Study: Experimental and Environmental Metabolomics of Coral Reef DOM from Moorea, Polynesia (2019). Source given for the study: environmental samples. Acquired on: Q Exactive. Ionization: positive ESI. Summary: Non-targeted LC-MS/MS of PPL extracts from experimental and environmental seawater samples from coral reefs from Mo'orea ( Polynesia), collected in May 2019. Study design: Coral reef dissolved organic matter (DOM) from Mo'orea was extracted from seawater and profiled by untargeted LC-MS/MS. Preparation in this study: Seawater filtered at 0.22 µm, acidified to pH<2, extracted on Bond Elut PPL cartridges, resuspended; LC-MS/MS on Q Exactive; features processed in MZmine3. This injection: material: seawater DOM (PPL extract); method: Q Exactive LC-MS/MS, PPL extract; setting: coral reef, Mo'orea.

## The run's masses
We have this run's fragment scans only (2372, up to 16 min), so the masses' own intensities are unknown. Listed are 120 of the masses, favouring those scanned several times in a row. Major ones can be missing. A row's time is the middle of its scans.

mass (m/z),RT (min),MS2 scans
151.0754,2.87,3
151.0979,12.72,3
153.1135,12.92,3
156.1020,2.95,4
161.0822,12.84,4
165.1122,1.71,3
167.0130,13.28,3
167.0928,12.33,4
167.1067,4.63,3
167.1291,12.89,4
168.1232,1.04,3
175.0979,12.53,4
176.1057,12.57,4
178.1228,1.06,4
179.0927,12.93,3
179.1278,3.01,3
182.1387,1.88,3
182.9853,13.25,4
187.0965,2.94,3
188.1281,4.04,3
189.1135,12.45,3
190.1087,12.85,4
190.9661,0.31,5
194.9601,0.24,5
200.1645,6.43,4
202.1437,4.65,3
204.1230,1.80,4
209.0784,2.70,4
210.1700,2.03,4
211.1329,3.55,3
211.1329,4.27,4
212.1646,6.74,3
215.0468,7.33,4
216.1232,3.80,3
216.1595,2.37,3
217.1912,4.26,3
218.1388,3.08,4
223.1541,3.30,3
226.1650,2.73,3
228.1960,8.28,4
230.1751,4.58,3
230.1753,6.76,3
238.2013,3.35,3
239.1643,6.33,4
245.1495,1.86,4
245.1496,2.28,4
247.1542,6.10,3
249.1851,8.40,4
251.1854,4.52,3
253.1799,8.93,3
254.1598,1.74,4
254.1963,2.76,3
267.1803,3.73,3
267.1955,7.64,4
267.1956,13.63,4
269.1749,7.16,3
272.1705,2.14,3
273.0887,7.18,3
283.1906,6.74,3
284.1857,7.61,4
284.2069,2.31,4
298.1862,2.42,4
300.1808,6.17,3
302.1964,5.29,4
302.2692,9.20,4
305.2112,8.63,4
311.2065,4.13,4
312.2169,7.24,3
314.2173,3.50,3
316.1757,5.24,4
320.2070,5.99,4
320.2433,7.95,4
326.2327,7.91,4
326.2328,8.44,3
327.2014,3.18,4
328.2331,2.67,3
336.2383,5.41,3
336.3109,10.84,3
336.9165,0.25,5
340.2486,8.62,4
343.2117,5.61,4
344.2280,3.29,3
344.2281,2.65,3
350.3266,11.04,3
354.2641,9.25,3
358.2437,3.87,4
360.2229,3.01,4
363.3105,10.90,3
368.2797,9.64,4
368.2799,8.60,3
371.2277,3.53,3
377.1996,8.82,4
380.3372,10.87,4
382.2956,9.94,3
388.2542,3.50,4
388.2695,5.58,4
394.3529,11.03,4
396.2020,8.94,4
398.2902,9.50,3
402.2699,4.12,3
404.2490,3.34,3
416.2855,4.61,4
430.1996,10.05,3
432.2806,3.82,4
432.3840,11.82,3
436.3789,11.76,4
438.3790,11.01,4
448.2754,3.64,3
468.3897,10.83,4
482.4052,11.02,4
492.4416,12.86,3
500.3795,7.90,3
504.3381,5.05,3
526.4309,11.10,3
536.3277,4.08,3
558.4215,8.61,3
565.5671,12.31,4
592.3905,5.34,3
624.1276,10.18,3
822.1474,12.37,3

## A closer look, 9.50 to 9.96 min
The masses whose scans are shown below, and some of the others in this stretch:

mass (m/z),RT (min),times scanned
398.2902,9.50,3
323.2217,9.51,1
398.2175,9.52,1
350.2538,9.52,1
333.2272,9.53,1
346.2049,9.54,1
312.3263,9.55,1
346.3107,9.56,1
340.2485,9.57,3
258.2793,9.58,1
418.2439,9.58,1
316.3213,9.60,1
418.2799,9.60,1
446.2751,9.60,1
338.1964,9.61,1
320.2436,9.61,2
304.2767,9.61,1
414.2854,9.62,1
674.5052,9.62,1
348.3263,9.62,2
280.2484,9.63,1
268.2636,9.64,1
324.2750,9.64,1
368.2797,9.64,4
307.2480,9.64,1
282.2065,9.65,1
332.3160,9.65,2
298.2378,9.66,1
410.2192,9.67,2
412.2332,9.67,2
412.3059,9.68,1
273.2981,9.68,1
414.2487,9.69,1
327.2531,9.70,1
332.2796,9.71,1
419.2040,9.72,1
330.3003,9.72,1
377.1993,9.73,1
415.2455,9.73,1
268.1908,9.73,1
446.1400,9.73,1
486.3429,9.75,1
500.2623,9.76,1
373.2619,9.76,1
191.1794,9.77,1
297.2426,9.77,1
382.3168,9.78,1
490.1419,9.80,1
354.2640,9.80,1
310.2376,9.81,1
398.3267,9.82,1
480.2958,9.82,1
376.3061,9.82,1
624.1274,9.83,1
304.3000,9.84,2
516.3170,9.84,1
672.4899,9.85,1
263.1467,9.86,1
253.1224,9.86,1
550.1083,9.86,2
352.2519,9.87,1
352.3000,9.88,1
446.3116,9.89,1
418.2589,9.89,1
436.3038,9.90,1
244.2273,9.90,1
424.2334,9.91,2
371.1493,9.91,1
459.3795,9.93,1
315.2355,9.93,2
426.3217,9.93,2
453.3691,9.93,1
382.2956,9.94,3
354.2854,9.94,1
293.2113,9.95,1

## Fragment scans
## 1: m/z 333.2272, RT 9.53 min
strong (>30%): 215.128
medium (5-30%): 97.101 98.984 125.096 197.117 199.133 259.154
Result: C17H33O6+; most likely C17H32O6 as [M+H]+. No structure assigned. Estimated probability 0.73.
Peak assignments: m/z 259.154 C13H23O5+ loss of C4H10O | m/z 215.128 C11H19O4+ | m/z 199.133 C11H19O3+ | m/z 125.096 C8H13O+ | m/z 97.101 C7H13+

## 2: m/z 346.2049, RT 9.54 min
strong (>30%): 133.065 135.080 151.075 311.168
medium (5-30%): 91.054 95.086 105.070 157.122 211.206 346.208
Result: C17H32NO4S+; most likely C17H28O4S as [M+NH4]+. No structure assigned. Estimated probability 0.85.
Peak assignments: m/z 346.208 C17H32NO4S+ precursor | m/z 311.168 C17H27O3S+ loss of H2O + NH3 | m/z 211.206 C14H27O+ | m/z 157.122 C9H17O2+ | m/z 151.075 C9H11O2+ | m/z 135.080 C9H11O+ | m/z 133.065 C9H9O+ | m/z 105.070 C8H9+ | m/z 95.086 C7H11+ | m/z 91.054 C7H7+

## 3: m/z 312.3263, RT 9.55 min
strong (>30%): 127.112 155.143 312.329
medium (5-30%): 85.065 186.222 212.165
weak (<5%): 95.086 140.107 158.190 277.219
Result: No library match. Candidate ion formulas, none certain: C20H42NO+, score 0.76. If right, neutral C20H41NO, [M+H]+. If C20H42NO+: assigned product ions: 186.222 C12H28N+, 158.190 C10H24N+, 155.143 C10H19O+, 127.112 C8H15O+, 95.086 C7H11+, 85.065 C5H9O+.

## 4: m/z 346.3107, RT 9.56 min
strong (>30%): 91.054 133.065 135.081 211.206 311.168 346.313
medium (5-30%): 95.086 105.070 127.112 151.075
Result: Tentative composition C23H40NO+. Estimated probability 0.75.
Peak assignments: m/z 346.313 C23H40NO+ precursor | m/z 211.206 C14H27O+ | m/z 135.081 C9H11O+ | m/z 133.065 C9H9O+ | m/z 127.112 C8H15O+ | m/z 105.070 C8H9+ | m/z 95.086 C7H11+ | m/z 91.054 C7H7+

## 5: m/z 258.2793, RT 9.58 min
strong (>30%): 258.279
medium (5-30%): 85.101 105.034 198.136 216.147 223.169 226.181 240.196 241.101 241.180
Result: Tentative composition C16H36NO+.

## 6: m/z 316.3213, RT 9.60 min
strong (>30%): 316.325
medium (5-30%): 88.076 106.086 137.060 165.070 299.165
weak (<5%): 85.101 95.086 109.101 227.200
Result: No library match. Candidate ion formulas, none certain: C19H42NO2+, score 0.47. Fragments with one fitting formula: 109.101 C8H13+, 106.086 C4H12NO2+, 95.086 C7H11+, 88.076 C4H10NO+, 85.101 C6H13+.

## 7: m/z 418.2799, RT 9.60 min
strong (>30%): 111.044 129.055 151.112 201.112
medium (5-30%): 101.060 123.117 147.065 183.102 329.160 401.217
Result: C21H40NO7+; most likely C21H36O7 as [M+NH4]+. No structure assigned. Estimated probability 0.90.
Peak assignments: m/z 201.112 C10H17O4+ | m/z 183.102 C10H15O3+ | m/z 151.112 C10H15O+ | m/z 147.065 C6H11O4+ | m/z 129.055 C6H9O3+ | m/z 123.117 C9H15+ | m/z 111.044 C6H7O2+ | m/z 101.060 C5H9O2+

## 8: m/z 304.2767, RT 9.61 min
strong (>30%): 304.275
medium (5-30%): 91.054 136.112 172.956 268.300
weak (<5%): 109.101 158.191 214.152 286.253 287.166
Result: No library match. Formula: undetermined. Mass differences fit HCl to 268.300. Fragments with one fitting formula: 158.191 C10H24N+, 136.112 C9H14N+, 109.101 C8H13+, 91.054 C7H7+. Possible markers: 91.054 (benzyl or tropylium).

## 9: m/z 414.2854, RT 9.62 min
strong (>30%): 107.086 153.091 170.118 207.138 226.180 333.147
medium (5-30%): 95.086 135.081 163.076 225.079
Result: Tentative composition C22H40NO6+. This scan alone may not settle the call. Estimated probability 0.88.
Peak assignments: m/z 226.180 C13H24NO2+ | m/z 207.138 C13H19O2+ | m/z 170.118 C9H16NO2+ | m/z 163.076 C10H11O2+ | m/z 153.091 C9H13O2+ | m/z 135.081 C9H11O+ | m/z 107.086 C8H11+ | m/z 95.086 C7H11+

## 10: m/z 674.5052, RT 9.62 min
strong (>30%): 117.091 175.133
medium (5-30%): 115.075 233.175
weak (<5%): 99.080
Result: [M+NH4]+ of C33H68O12, probably PPG (11), CC(O)COC(C)COC(C)COC(C)COC(C)COC(C)COC(C)COC(C)COC(C)COC(C)COC(C)CO. Estimated probability 0.71.
Chance of each structure for C33H68O12 [M+NH4]+: PPG (11), CC(O)COC(C)COC(C)COC(C)COC(C)COC(C)COC(C)COC(C)COC(C)COC(C)COC(C)CO, p=0.71 | not listed, p=0.29
Peak assignments: m/z 233.175 C12H25O4+ | m/z 175.133 C9H19O3+ | m/z 117.091 C6H13O2+ | m/z 115.075 C6H11O2+ | m/z 99.080 C6H11O+

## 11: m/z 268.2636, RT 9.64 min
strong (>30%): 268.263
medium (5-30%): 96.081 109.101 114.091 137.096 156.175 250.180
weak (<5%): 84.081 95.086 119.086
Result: Ion formula C17H34NO+; adduct and structure open. This scan alone may not settle the call. Estimated probability 0.98.
Peak assignments: m/z 268.263 C17H34NO+ precursor | m/z 156.175 C10H22N+ | m/z 137.096 C9H13O+ | m/z 119.086 C9H11+ | m/z 114.091 C6H12NO+ | m/z 109.101 C8H13+ | m/z 96.081 C6H10N+ | m/z 95.086 C7H11+ | m/z 84.081 C5H10N+

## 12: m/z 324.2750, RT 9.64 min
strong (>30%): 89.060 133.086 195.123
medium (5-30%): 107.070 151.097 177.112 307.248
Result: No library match. Formula: undetermined. Mass differences fit NH3 to 307.248. Fragments with one fitting formula: 151.097 C6H15O4+, 107.070 C4H11O3+, 89.060 C4H9O2+. Possible markers: 89.060 (polyethylene glycol unit).

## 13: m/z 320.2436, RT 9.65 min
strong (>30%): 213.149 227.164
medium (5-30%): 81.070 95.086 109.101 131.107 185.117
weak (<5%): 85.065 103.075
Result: Tentative composition C16H34NO5+. This ion alone may not settle the call. Estimated probability 0.81.
Peak assignments: m/z 227.164 C13H23O3+ | m/z 131.107 C7H15O2+ | m/z 109.101 C8H13+ | m/z 103.075 C5H11O2+ | m/z 95.086 C7H11+ | m/z 85.065 C5H9O+ | m/z 81.070 C6H9+

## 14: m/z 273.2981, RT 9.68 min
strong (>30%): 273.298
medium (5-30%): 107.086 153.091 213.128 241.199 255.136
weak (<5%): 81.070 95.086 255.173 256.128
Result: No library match. Formula: undetermined.

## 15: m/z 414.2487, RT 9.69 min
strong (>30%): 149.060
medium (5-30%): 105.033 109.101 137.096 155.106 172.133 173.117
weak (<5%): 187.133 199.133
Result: C21H36NO7+; most likely C21H32O7 as [M+NH4]+. No structure assigned. Estimated probability 0.88.
Peak assignments: m/z 199.133 C11H19O3+ | m/z 187.133 C10H19O3+ | m/z 173.117 C9H17O3+ | m/z 172.133 C9H18NO2+ | m/z 155.106 C9H15O2+ | m/z 149.060 C9H9O2+ | m/z 137.096 C9H13O+ | m/z 109.101 C8H13+ | m/z 105.033 C7H5O+

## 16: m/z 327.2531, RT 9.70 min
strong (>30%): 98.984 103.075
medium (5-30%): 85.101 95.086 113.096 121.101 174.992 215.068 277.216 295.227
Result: C19H35O4+; most likely C19H34O4 as [M+H]+. No structure assigned. Estimated probability 0.81.
Peak assignments: m/z 295.227 C18H31O3+ loss of CH4O | m/z 277.216 C18H29O2+ | m/z 121.101 C9H13+ | m/z 113.096 C7H13O+ | m/z 103.075 C5H11O2+ | m/z 95.086 C7H11+ | m/z 85.101 C6H13+

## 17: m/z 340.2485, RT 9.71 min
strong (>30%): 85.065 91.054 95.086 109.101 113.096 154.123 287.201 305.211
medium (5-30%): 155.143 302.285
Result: Tentative composition C19H34NO4+. Estimated probability 0.82.
Peak assignments: m/z 305.211 C19H29O3+ loss of H2O + NH3 | m/z 287.201 C19H27O2+ loss of 2 H2O + NH3 | m/z 155.143 C10H19O+ | m/z 154.123 C9H16NO+ | m/z 113.096 C7H13O+ | m/z 109.101 C8H13+ | m/z 95.086 C7H11+ | m/z 91.054 C7H7+ | m/z 85.065 C5H9O+

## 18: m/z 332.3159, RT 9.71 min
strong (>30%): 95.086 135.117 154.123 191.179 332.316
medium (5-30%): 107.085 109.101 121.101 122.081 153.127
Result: Tentative composition C19H42NO3+. This scan alone may not settle the call. Estimated probability 0.65.
Peak assignments: m/z 332.316 C19H42NO3+ precursor | m/z 154.123 C9H16NO+ | m/z 153.127 C10H17O+ | m/z 135.117 C10H15+ | m/z 122.081 C4H12NO3+ | m/z 121.101 C9H13+ | m/z 109.101 C8H13+ | m/z 107.085 C8H11+ | m/z 95.086 C7H11+

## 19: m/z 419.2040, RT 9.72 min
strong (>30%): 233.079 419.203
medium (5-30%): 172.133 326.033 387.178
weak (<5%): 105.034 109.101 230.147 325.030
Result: Elutes with scan 15, and the two masses fit one molecule, C21H32O7, as [M+NH4]+ there and [M+Na]+ here. That would make the ion C21H32NaO7+.
Peak assignments: m/z 419.203 C21H32NaO7+ precursor | m/z 387.178 C20H28NaO6+ loss of CH4O | m/z 233.079 C11H14NaO4+ | m/z 109.101 C8H13+ | m/z 105.034 C7H5O+

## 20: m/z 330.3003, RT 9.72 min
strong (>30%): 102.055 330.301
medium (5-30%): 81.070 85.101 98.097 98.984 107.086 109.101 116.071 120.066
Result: Tentatively CCCCCCCCCCCCCCCNC(C(=O)O)C(C)O or a related isomer (C19H39NO3, [M+H]+). Estimated probability 0.51.
Peak assignments: m/z 330.301 C19H40NO3+ precursor | m/z 120.066 C4H10NO3+ | m/z 116.071 C5H10NO2+ | m/z 109.101 C8H13+ | m/z 107.086 C8H11+ | m/z 102.055 C4H8NO2+ | m/z 98.097 C6H12N+ | m/z 85.101 C6H13+ | m/z 81.070 C6H9+

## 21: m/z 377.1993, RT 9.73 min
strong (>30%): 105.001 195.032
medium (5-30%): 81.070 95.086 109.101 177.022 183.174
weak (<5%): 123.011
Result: C18H33O6S+; most likely C18H32O6S as [M+H]+. No structure assigned. Estimated probability 0.71.
Peak assignments: m/z 195.032 C6H11O5S+ | m/z 183.174 C12H23O+ | m/z 177.022 C6H9O4S+ | m/z 123.011 C3H7O3S+ | m/z 109.101 C8H13+ | m/z 105.001 C3H5O2S+ | m/z 95.086 C7H11+ | m/z 81.070 C6H9+

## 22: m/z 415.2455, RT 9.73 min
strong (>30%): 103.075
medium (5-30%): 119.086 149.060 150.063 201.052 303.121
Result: Likely bis(2-butoxyethyl) 2-(3-hydroxybutoxy)ethyl phosphate, CCCCOCCOP(=O)(OCCOCCCC)OCCOCCC(C)O or a close isomer (C18H39O8P, [M+H]+). This scan alone may not settle the call. Estimated probability 0.72.
Peak assignments: m/z 303.121 C10H24O8P+ | m/z 201.052 C5H14O6P+ | m/z 149.060 C9H9O2+ | m/z 119.086 C9H11+ | m/z 103.075 C5H11O2+

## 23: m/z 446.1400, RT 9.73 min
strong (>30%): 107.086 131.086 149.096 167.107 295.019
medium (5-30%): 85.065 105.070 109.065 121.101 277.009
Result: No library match. Candidate ion formulas, none certain: C26H21FNO5+, score 0.14; C29H20NO4+, score 0.09. Fragments with one fitting formula: 167.107 C10H15O2+, 149.096 C10H13O+, 131.086 C10H11+, 121.101 C9H13+, 109.065 C7H9O+, 107.086 C8H11+, 105.070 C8H9+, 85.065 C5H9O+.

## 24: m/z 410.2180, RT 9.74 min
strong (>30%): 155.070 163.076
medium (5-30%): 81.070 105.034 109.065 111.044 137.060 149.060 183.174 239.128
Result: Tentative composition C21H32NO7+. This scan alone may not settle the call. Estimated probability 0.61.
Peak assignments: m/z 239.128 C13H19O4+ | m/z 183.174 C12H23O+ | m/z 163.076 C10H11O2+ | m/z 155.070 C8H11O3+ | m/z 149.060 C9H9O2+ | m/z 137.060 C8H9O2+ | m/z 111.044 C6H7O2+ | m/z 109.065 C7H9O+ | m/z 105.034 C7H5O+ | m/z 81.070 C6H9+

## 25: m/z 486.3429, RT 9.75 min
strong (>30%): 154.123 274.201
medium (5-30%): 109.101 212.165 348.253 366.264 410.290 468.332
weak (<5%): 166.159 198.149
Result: C26H48NO7+; most likely C26H47NO7 as [M+H]+. No structure assigned. Estimated probability 0.86.
Peak assignments: m/z 468.332 C26H46NO6+ loss of H2O | m/z 410.290 C23H40NO5+ loss of C3H8O2 | m/z 366.264 C21H36NO4+ | m/z 274.201 C14H28NO4+ | m/z 212.165 C12H22NO2+ | m/z 198.149 C11H20NO2+ | m/z 166.159 C11H20N+ | m/z 154.123 C9H16NO+ | m/z 109.101 C8H13+

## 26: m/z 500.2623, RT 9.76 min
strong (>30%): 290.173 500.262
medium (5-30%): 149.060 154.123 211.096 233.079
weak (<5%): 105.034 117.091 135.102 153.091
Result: Tentative composition C26H39NNaO7+. This spectrum alone may not be enough to confirm it. Estimated probability 0.64.
Peak assignments: m/z 500.262 C26H39NNaO7+ precursor | m/z 290.173 C15H25NNaO3+ | m/z 233.079 C11H14NaO4+ | m/z 211.096 C11H15O4+ | m/z 154.123 C9H16NO+ | m/z 153.091 C9H13O2+ | m/z 149.060 C9H9O2+ | m/z 135.102 C6H15O3+ | m/z 117.091 C6H13O2+ | m/z 105.034 C7H5O+

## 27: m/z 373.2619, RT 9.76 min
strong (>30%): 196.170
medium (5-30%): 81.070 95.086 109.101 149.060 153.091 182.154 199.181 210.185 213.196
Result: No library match. Candidate ion formulas, none certain: C20H38ClN2O2+, score 0.11. Fragments with one fitting formula: 153.091 C9H13O2+, 109.101 C8H13+, 95.086 C7H11+, 81.070 C6H9+.

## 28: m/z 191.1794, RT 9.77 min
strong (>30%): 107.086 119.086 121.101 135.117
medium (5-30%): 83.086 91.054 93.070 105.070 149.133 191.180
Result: Ion formula C14H23+; adduct and structure open. May be an in-source fragment. Estimated probability 1.00.
Peak assignments: m/z 191.180 C14H23+ precursor | m/z 149.133 C11H17+ loss of C3H6 | m/z 135.117 C10H15+ loss of C4H8 | m/z 121.101 C9H13+ loss of C5H10 | m/z 119.086 C9H11+ loss of C5H12 | m/z 107.086 C8H11+ loss of C6H12 | m/z 105.070 C8H9+ loss of C6H14 | m/z 93.070 C7H9+ loss of C7H14 | m/z 91.054 C7H7+ | m/z 83.086 C6H11+

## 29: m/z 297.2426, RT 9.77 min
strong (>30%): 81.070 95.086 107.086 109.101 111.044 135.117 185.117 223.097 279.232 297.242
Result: Ion formula C18H33O3+; adduct and structure open. Estimated probability 0.99.
Peak assignments: m/z 297.242 C18H33O3+ precursor | m/z 279.232 C18H31O2+ loss of H2O | m/z 185.117 C10H17O3+ | m/z 135.117 C10H15+ | m/z 111.044 C6H7O2+ | m/z 109.101 C8H13+ | m/z 107.086 C8H11+ | m/z 95.086 C7H11+ | m/z 81.070 C6H9+

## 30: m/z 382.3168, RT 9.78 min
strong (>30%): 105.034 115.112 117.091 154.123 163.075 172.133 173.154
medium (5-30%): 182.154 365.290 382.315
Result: Tentative composition C19H44NO6+. Estimated probability 0.88.
Peak assignments: m/z 382.315 C19H44NO6+ precursor | m/z 365.290 C19H41O6+ loss of NH3 | m/z 182.154 C11H20NO+ | m/z 173.154 C10H21O2+ | m/z 172.133 C9H18NO2+ | m/z 154.123 C9H16NO+ | m/z 117.091 C6H13O2+ | m/z 115.112 C7H15O+ | m/z 105.034 C7H5O+

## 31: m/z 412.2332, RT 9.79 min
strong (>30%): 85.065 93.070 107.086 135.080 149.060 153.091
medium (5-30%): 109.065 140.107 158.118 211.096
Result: Ion formula C21H34NO7+; adduct and structure open. Estimated probability 0.94.
Peak assignments: m/z 211.096 C11H15O4+ | m/z 158.118 C8H16NO2+ | m/z 153.091 C9H13O2+ | m/z 149.060 C9H9O2+ | m/z 135.080 C9H11O+ | m/z 109.065 C7H9O+ | m/z 107.086 C8H11+ | m/z 93.070 C7H9+ | m/z 85.065 C5H9O+

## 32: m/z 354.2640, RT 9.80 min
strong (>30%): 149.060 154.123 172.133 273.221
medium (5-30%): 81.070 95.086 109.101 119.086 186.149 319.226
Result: Ion formula C20H36NO4+; adduct and structure open. Estimated probability 0.99.
Peak assignments: m/z 319.226 C20H31O3+ loss of H2O + NH3 | m/z 273.221 C19H29O+ | m/z 186.149 C10H20NO2+ | m/z 172.133 C9H18NO2+ | m/z 154.123 C9H16NO+ | m/z 149.060 C9H9O2+ | m/z 119.086 C9H11+ | m/z 109.101 C8H13+ | m/z 95.086 C7H11+ | m/z 81.070 C6H9+

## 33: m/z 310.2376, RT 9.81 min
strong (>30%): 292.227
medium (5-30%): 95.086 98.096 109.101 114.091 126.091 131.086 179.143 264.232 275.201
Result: Ion formula C18H32NO3+; adduct and structure open. Estimated probability 1.00.
Peak assignments: m/z 292.227 C18H30NO2+ loss of H2O | m/z 275.201 C18H27O2+ loss of H2O + NH3 | m/z 264.232 C17H30NO+ loss of CH2O2 | m/z 179.143 C12H19O+ | m/z 131.086 C10H11+ | m/z 126.091 C7H12NO+ | m/z 114.091 C6H12NO+ | m/z 109.101 C8H13+ | m/z 98.096 C6H12N+ | m/z 95.086 C7H11+

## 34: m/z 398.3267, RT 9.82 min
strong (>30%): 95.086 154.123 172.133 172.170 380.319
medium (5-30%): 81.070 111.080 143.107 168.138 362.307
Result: Tentative composition C23H44NO4+. Estimated probability 0.81.
Peak assignments: m/z 172.170 C10H22NO+ | m/z 172.133 C9H18NO2+ | m/z 168.138 C10H18NO+ | m/z 154.123 C9H16NO+ | m/z 143.107 C8H15O2+ | m/z 111.080 C7H11O+ | m/z 95.086 C7H11+ | m/z 81.070 C6H9+

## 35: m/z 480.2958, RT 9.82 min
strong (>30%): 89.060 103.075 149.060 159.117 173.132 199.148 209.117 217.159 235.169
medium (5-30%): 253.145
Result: C26H42NO7+; most likely C26H38O7 as [M+NH4]+. No structure assigned. Estimated probability 0.93.
Peak assignments: m/z 235.169 C15H23O2+ | m/z 217.159 C15H21O+ | m/z 209.117 C12H17O3+ | m/z 199.148 C15H19+ | m/z 173.132 C13H17+ | m/z 159.117 C12H15+ | m/z 149.060 C9H9O2+ | m/z 103.075 C5H11O2+

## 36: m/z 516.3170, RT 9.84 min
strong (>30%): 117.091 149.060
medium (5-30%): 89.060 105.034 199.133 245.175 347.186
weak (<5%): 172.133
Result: C26H46NO9+; most likely C26H42O9 as [M+NH4]+. No structure assigned. Estimated probability 0.95.
Peak assignments: m/z 245.175 C13H25O4+ | m/z 199.133 C11H19O3+ | m/z 172.133 C9H18NO2+ | m/z 149.060 C9H9O2+ | m/z 117.091 C6H13O2+ | m/z 105.034 C7H5O+ | m/z 89.060 C4H9O2+

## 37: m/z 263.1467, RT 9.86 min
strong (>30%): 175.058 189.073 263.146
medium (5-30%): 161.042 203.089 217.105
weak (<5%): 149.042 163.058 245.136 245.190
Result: Ion formula C16H23OS+; adduct and structure open. Estimated probability 0.91.
Peak assignments: m/z 263.146 C16H23OS+ precursor | m/z 245.136 C16H21S+ loss of H2O | m/z 217.105 C14H17S+ loss of C2H6O | m/z 203.089 C13H15S+ loss of C3H8O | m/z 189.073 C12H13S+ loss of C4H10O | m/z 175.058 C11H11S+ loss of C5H12O | m/z 163.058 C10H11S+ | m/z 161.042 C10H9S+ | m/z 149.042 C9H9S+

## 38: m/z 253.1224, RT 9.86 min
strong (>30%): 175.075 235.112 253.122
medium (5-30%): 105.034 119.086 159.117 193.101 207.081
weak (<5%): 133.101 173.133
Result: C17H17O2+; most likely C17H16O2 as [M+H]+. No structure assigned. Estimated probability 0.96.
Peak assignments: m/z 253.122 C17H17O2+ precursor | m/z 235.112 C17H15O+ loss of H2O | m/z 207.081 C15H11O+ loss of C2H6O | m/z 193.101 C15H13+ loss of C2H4O2 | m/z 175.075 C11H11O2+ loss of C6H6 | m/z 133.101 C10H13+ | m/z 119.086 C9H11+ | m/z 105.034 C7H5O+

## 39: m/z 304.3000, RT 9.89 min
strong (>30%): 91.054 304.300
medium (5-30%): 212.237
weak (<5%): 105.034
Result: Benzododecinium, CCCCCCCCCCCC[N+](C)(C)Cc1ccccc1 or a close isomer (C21H38N, [M]+). Estimated probability 0.96.
Peak assignments: m/z 304.300 C21H38N+ precursor | m/z 212.237 C14H30N+ loss of C7H8 | m/z 91.054 C7H7+

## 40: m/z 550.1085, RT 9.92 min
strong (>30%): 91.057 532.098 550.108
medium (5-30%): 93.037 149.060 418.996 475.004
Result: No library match. Candidate ion formulas, none certain: C28H25NO7PS+, score 0.78; C17H28NO17S+, score 0.12; C29H25ClNO6S+, score 0.08. If right, neutral C28H24NO7PS, [M+H]+. If C28H25NO7PS+: assigned product ions: 532.098 C28H23NO6PS+, 149.060 C9H9O2+, 93.037 C3H9OS+, 91.057 C4H11S+. Mass differences fit H2O to 532.098.

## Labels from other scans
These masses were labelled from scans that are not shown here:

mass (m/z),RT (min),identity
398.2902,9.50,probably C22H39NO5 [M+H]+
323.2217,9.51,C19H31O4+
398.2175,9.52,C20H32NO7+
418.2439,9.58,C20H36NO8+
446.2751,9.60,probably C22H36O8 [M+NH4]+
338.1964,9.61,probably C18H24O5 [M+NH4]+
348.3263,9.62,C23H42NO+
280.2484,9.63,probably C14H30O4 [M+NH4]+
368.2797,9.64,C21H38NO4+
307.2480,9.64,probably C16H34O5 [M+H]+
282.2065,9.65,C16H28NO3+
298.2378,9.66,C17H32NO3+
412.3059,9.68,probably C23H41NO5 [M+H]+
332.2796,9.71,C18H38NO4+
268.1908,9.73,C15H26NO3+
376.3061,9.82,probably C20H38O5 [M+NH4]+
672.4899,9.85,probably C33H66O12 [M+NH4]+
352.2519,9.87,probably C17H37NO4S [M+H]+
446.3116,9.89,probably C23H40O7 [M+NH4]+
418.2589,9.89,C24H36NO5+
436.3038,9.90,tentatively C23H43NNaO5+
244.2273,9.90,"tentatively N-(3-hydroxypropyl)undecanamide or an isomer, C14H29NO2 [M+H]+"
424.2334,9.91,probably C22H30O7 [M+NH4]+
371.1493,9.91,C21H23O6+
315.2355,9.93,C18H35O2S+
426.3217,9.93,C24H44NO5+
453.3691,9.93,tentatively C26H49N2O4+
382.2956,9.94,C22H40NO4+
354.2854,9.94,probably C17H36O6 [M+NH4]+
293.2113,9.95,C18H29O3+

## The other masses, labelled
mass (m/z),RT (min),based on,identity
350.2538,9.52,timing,probably [M+NH4]+ of the molecule that gives 333.2272 (C17H32O6)
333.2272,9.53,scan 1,probably C17H32O6 [M+H]+
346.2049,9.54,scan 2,probably C17H28O4S [M+NH4]+
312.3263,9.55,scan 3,no label
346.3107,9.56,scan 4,tentatively C23H40NO+
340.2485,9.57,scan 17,tentatively C19H34NO4+
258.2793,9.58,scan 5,tentatively C16H36NO+
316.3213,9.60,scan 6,no label
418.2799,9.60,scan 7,probably C21H36O7 [M+NH4]+
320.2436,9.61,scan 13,tentatively C16H34NO5+
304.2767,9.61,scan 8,no label
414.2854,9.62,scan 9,tentatively C22H40NO6+
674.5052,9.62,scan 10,"likely PPG (11), C33H68O12 [M+NH4]+, usually a lab contaminant"
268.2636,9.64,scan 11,probably C17H34NO+
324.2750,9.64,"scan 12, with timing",probably [M+NH4]+ of the molecule that gives 307.2480 (C16H34O5)
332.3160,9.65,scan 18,tentatively C19H42NO3+
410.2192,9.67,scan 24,tentatively C21H32NO7+
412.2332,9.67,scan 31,C21H34NO7+
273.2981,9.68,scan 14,no label
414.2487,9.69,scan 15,probably C21H32O7 [M+NH4]+
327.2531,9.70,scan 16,probably C19H34O4 [M+H]+
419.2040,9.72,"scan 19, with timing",probably [M+Na]+ of the molecule that gives 414.2487 (C21H32O7)
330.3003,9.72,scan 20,"tentatively CCCCCCCCCCCCCCCNC(C(=O)O)C(C)O or an isomer, C19H39NO3 [M+H]+"
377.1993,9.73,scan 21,probably C18H32O6S [M+H]+
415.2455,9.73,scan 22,"likely bis(2-butoxyethyl) 2-(3-hydroxybutoxy)ethyl phosphate or an isomer, C18H39O8P [M+H]+, usually a lab contaminant"
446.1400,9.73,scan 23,no label
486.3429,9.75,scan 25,probably C26H47NO7 [M+H]+
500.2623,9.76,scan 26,tentatively C26H39NNaO7+
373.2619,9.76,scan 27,no label
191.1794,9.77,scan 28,C14H23+
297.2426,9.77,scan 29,C18H33O3+
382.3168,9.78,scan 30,tentatively C19H44NO6+
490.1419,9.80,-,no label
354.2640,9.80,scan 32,C20H36NO4+
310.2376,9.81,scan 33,C18H32NO3+
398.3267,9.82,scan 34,tentatively C23H44NO4+
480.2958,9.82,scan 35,probably C26H38O7 [M+NH4]+
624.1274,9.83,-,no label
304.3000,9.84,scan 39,"Benzododecinium or an isomer, C21H38N [M]+, usually a lab contaminant"
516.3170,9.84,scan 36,probably C26H42O9 [M+NH4]+
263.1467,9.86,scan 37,C16H23OS+
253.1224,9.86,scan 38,probably C17H16O2 [M+H]+
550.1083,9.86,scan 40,no label
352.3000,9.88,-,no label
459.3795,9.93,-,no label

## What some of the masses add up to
- At 9.53 min, 2 masses probably come from one molecule, C17H32O6: 333.2272 [M+H]+ and 350.2538 [M+NH4]+.
- At 9.64 min, 2 masses probably come from one molecule, C16H34O5: 307.2480 [M+H]+ and 324.2750 [M+NH4]+.
- At 9.69 min, 2 masses probably come from one molecule, C21H32O7: 414.2487 [M+NH4]+ and 419.2040 [M+Na]+.